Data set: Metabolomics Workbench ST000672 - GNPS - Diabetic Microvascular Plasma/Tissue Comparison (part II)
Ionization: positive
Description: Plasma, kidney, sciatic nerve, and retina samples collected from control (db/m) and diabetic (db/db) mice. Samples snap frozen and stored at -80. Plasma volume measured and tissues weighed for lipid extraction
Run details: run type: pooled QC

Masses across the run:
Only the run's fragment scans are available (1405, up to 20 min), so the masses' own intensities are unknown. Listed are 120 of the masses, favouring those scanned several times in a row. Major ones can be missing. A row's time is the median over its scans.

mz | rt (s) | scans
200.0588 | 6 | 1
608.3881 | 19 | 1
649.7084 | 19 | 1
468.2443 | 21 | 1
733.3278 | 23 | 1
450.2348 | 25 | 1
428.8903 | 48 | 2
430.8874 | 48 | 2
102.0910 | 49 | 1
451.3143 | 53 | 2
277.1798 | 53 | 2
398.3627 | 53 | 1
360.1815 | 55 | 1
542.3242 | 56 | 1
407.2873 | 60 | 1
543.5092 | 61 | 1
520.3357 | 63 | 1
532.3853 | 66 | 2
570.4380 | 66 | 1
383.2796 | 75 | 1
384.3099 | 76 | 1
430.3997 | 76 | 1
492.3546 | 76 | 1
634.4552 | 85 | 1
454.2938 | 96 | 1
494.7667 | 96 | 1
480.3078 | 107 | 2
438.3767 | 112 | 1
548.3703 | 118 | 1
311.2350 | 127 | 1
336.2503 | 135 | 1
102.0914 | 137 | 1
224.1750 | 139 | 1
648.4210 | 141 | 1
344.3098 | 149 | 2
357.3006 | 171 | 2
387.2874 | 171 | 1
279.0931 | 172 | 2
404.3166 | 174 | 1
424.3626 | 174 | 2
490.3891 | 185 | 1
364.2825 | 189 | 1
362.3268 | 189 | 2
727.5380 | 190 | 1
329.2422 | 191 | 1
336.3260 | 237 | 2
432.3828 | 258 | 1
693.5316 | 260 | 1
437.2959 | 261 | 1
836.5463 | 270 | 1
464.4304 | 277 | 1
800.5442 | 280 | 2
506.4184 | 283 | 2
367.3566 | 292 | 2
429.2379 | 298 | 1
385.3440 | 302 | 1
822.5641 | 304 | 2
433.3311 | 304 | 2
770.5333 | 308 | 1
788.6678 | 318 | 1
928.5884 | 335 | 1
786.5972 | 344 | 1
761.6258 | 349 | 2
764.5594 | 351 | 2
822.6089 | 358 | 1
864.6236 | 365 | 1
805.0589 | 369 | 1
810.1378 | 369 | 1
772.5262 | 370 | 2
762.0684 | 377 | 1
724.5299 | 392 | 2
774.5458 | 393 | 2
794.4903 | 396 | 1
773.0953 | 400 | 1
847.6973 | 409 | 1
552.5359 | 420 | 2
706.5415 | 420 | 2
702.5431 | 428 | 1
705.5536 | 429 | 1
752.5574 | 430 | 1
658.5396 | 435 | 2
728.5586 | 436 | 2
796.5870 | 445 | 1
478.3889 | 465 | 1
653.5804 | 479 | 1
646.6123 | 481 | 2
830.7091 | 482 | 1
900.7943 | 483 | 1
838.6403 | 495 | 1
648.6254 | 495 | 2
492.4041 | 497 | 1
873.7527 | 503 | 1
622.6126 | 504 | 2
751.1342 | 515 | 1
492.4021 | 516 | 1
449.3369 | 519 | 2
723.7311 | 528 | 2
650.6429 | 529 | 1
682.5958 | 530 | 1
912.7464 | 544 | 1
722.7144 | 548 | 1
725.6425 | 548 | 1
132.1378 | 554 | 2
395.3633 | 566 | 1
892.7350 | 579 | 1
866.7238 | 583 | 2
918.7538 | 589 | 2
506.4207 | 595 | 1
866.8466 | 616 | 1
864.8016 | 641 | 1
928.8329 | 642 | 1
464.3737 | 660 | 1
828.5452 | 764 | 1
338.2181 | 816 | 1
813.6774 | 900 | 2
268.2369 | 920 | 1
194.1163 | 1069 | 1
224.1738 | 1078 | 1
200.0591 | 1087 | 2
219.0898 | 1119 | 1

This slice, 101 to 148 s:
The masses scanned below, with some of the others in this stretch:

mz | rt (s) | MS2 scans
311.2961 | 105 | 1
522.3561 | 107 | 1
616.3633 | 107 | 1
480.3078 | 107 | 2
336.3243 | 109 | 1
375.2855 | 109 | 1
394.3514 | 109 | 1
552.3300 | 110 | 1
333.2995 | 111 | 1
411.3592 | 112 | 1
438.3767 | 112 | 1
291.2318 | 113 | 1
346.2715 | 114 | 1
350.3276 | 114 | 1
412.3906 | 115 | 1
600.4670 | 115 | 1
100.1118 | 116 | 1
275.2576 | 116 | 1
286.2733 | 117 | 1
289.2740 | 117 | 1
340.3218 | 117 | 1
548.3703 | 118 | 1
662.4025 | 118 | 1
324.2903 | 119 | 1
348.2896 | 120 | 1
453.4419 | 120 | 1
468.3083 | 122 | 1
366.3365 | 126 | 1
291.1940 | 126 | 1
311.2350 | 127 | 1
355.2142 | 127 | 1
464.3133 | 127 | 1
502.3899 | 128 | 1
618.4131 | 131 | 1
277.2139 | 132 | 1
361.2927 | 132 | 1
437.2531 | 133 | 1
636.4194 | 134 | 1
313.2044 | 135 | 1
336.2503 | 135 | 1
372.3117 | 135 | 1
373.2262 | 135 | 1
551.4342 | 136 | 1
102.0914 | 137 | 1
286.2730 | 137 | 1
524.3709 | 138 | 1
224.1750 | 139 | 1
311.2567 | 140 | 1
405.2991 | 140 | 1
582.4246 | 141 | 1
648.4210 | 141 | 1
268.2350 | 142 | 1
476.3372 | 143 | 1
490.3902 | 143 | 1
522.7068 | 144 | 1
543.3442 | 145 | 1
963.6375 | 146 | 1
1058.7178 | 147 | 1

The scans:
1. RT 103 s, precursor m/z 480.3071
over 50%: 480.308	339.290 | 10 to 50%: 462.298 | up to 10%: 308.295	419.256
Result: Level 3: LPE 18:1 | C23H46NO7P | [M+H]+.
Annotated peaks: 339.290: C21H39O3+; 462.298: C23H45NO6P+; 480.308: C23H47NO7P+ precursor

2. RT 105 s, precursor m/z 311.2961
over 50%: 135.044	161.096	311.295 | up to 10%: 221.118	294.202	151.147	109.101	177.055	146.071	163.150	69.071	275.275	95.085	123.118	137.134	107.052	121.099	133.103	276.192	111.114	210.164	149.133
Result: The ion is C20H39O2+. A better scan would help confirm this.

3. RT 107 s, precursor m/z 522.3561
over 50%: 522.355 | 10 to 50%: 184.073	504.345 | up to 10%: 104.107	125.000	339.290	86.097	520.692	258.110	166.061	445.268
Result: Level 3: LPC 18:1 | C26H52NO7P | [M+H]+.
Annotated peaks: 104.107: C5H14NO+; 125.000: C2H6O4P+; 184.073: C5H15NO4P+; 339.290: C21H39O3+; 504.345: C26H51NO6P+; 522.355: C26H53NO7P+ precursor

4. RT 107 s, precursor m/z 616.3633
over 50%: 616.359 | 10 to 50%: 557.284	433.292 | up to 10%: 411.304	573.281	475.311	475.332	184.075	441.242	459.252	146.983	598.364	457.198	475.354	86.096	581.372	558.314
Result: A weak lead: PC 21:1;O, C29H56NO9P, [M+Na]+.
Annotated peaks: 146.983: C2H5NaO4P+; 184.075: C12H10NO+; 411.304: C24H44O3P+; 433.292: C24H42NaO5+; 459.252: C23H40O7P+; 475.332: C27H49NaO3P+; 557.284: C26H47NaO9P+; 616.359: C29H56NNaO9P+ precursor

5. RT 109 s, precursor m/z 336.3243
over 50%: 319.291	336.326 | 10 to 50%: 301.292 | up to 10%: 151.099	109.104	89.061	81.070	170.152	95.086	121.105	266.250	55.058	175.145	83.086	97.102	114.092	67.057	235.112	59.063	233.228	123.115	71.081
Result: Best ion formula, uncertain: C22H42NO+. A better scan would help confirm this.

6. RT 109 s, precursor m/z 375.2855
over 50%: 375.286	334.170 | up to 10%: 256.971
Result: Best ion formula, uncertain: C22H40NaO3+. Another ion of the same compound would help confirm this.

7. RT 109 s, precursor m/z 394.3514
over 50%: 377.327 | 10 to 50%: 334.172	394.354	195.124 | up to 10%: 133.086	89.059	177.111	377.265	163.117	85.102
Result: Likely formula C21H44O5 ([M+NH4]+, ion C21H48NO5+). Likely class: Organooxygen compounds.
Candidates for C21H44O5 [M+NH4]+, with the chance of each: 2-[2-[2-(2-tridecoxyethoxy)ethoxy]ethoxy]ethanol, CCCCCCCCCCCCCOCCOCCOCCOCCO, p=46%; 2-[2-[2-[2-(11-methyldodecoxy)ethoxy]ethoxy]ethoxy]ethanol, CC(C)CCCCCCCCCCOCCOCCOCCOCCO, p=8%; not listed, p=46%
Annotated peaks: 195.124: C8H19O5+; 377.327: C21H45O5+; 394.354: C21H48NO5+ precursor

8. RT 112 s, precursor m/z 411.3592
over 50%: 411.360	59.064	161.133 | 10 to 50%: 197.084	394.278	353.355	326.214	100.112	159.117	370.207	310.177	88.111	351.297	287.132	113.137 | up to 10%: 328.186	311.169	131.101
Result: Best ion formula, uncertain: C24H47N2O3+. A better scan would help confirm this.

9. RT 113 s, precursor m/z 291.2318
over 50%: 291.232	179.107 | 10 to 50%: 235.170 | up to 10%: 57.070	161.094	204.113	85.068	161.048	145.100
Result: Likely formula C19H30O2 ([M+H]+, ion C19H31O2+).
Candidates for C19H30O2 [M+H]+, with the chance of each: 1-(3,5-ditert-butyl-4-hydroxyphenyl)pentan-1-one, CCCCC(=O)c1cc(C(C)(C)C)c(O)c(C(C)(C)C)c1, p=10%; not listed, p=90%
Annotated peaks: 57.070: C4H9+; 179.107: C11H15O2+; 235.170: C15H23O2+; 291.232: C19H31O2+ precursor

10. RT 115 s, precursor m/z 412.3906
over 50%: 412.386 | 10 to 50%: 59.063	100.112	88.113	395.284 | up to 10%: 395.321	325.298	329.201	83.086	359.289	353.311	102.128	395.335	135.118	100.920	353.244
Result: Fragments with one fitting formula: 102.128 C6H16N+, 100.112 C6H14N+, 83.086 C6H11+. No formula scored well. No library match.

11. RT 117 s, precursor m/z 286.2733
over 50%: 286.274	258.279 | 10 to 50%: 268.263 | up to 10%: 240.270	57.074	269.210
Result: Likely formula C17H35NO2 ([M+H]+, ion C17H36NO2+).
Annotated peaks: 258.279: C16H36NO+; 268.263: C17H34NO+; 286.274: C17H36NO2+ precursor

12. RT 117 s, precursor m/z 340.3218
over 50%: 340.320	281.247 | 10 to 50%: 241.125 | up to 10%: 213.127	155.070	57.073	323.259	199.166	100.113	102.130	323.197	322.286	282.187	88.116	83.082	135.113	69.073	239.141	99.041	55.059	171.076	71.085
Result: Best ion formula, uncertain: C21H42NO2+.
Annotated peaks: 100.113: C6H14N+; 281.247: C18H33O2+; 340.320: C21H42NO2+ precursor

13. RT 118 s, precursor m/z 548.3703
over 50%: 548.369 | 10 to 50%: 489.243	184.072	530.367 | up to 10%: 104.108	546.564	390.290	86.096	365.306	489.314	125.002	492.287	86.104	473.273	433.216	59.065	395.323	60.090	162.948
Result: Fragments are those of a lysophosphatidylcholine. Mass fits LPC 20:2, C28H54NO7P, as [M+H]+. Double-bond position and branching are not determined.
Annotated peaks: 86.096: C5H12N+; 365.306: C23H41O3+; 548.369: C28H55NO7P+ precursor

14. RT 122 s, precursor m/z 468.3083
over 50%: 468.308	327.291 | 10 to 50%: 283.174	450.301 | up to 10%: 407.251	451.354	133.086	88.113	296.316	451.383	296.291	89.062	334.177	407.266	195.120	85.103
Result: Lipid: LPE 17:0 (C22H46NO7P, [M+H]+).
Annotated peaks: 133.086: C6H13O3+; 327.291: C20H39O3+; 450.301: C22H45NO6P+; 468.308: C22H47NO7P+ precursor

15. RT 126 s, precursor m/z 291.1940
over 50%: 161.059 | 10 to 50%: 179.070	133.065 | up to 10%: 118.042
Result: [M+H]+ of Octinoxate (C18H26O3); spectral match. CCCCC(CC)COC(=O)C=Cc1ccc(OC)cc1. Belongs to Phenylpropanoids and polyketides > Cinnamic acids and derivatives.
Annotated peaks: 133.065: C9H9O+; 161.059: C10H9O2+; 179.070: C10H11O3+

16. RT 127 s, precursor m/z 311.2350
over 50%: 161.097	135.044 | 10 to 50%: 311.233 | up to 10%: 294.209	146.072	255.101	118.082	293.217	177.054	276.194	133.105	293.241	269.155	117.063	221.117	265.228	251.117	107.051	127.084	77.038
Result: The ion is C20H32NaO+. Another ion of the same compound would help confirm this.
Annotated peaks: 161.097: C11H13O+; 311.233: C20H32NaO+ precursor

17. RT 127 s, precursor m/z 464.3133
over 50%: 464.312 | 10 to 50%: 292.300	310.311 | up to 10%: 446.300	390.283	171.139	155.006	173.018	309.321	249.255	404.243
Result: [M+H]+ of LPE O-18:2, C23H46NO6P.
Annotated peaks: 292.300: C20H38N+; 310.311: C20H40NO+; 464.312: C23H47NO6P+ precursor

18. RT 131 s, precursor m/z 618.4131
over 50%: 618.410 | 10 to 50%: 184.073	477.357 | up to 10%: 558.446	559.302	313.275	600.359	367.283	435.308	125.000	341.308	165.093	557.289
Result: [M+H]+ of PC 24:2, C32H60NO8P (rule-based lipid annotation).
Annotated peaks: 184.073: C5H15NO4P+; 313.275: C19H37O3+; 367.283: C22H39O4+; 435.308: C26H43O5+; 477.357: C29H49O5+; 618.410: C32H61NO8P+ precursor

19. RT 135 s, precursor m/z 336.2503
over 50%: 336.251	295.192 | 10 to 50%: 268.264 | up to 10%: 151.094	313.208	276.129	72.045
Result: Best ion formula, uncertain: C18H35NNaO3+. Another ion of the same compound would help confirm this.

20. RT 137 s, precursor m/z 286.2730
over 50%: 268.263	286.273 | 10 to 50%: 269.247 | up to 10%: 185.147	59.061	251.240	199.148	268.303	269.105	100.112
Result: Neutral losses: NH3 to 269.247, H2O to 268.263. Tentative formulas, best first: C17H36NO2+, score 0.91. Top candidate: [M+H]+ of C17H35NO2. Under C17H36NO2+: assigned ions: 269.247 C17H33O2+, 268.263 C17H34NO+. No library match.

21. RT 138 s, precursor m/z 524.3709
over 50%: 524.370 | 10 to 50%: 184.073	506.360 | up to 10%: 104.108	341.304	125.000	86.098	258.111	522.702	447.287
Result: Lipid: LPC 18:0 (C26H54NO7P, [M+H]+).
Annotated peaks: 104.108: C5H14NO+; 125.000: C2H6O4P+; 184.073: C5H15NO4P+; 341.304: C21H41O3+; 506.360: C26H53NO6P+; 524.370: C26H55NO7P+ precursor

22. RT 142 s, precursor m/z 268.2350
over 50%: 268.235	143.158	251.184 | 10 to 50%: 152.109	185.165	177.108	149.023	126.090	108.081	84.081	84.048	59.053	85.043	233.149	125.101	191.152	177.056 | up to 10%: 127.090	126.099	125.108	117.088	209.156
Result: No formula scored well. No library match.

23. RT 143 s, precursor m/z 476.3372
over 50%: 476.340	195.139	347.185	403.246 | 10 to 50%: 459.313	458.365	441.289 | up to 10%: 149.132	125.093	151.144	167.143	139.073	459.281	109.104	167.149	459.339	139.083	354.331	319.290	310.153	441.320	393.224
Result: The ion is C28H46NO5+.
Annotated peaks: 149.132: C11H17+; 167.143: C11H19O+; 195.139: C12H19O2+; 347.185: C20H27O5+; 403.246: C24H35O5+; 459.313: C28H43O5+; 476.340: C28H46NO5+ precursor

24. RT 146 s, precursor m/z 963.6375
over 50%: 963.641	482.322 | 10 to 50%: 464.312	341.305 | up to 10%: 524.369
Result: The ion is C46H97N2O14P2+. Likely class: Glycerophospholipids.
Annotated peaks: 341.305: C21H41O3+; 464.312: C23H47NO6P+; 963.641: C46H97N2O14P2+ precursor

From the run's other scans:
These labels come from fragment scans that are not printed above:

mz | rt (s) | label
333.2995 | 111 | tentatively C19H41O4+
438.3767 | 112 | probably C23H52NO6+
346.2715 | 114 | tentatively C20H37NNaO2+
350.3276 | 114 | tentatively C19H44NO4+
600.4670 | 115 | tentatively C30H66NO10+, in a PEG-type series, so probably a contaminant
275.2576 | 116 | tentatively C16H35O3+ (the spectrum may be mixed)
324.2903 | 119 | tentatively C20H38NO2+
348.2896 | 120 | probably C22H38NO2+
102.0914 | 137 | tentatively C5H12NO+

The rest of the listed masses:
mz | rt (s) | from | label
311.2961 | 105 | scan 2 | probably C20H39O2+
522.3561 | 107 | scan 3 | LPC 18:1, C26H52NO7P [M+H]+
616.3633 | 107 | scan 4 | tentatively PC 21:1;O, C29H56NO9P [M+Na]+
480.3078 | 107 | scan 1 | LPE 18:1, C23H46NO7P [M+H]+
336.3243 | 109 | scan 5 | tentatively C22H42NO+
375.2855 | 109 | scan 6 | tentatively C22H40NaO3+
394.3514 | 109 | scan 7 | probably C21H44O5 [M+NH4]+
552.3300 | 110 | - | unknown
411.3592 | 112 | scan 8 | tentatively C24H47N2O3+
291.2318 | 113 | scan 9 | probably C19H30O2 [M+H]+
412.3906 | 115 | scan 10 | unknown
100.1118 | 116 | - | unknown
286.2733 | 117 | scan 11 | probably C17H35NO2 [M+H]+
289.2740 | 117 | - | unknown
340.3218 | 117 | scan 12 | tentatively C21H42NO2+
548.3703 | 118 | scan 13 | LPC 20:2, C28H54NO7P [M+H]+
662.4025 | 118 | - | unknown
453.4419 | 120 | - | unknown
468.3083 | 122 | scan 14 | LPE 17:0, C22H46NO7P [M+H]+
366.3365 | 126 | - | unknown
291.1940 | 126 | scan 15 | putatively Octinoxate, C18H26O3 [M+H]+, usually a lab contaminant
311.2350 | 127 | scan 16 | probably C20H32NaO+
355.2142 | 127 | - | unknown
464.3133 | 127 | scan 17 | LPE O-18:2, C23H46NO6P [M+H]+
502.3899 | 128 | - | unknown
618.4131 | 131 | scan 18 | PC 24:2, C32H60NO8P [M+H]+
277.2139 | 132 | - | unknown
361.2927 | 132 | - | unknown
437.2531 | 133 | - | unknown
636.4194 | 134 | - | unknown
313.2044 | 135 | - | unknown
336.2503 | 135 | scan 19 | tentatively C18H35NNaO3+
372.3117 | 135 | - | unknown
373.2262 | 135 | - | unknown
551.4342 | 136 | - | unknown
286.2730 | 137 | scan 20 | unknown
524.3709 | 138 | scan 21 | LPC 18:0, C26H54NO7P [M+H]+
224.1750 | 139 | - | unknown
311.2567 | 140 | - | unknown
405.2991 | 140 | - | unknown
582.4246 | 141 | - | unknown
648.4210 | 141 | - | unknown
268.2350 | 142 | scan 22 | unknown
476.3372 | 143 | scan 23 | C28H46NO5+
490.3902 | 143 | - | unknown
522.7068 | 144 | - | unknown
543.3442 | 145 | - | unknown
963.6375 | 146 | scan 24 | C46H97N2O14P2+
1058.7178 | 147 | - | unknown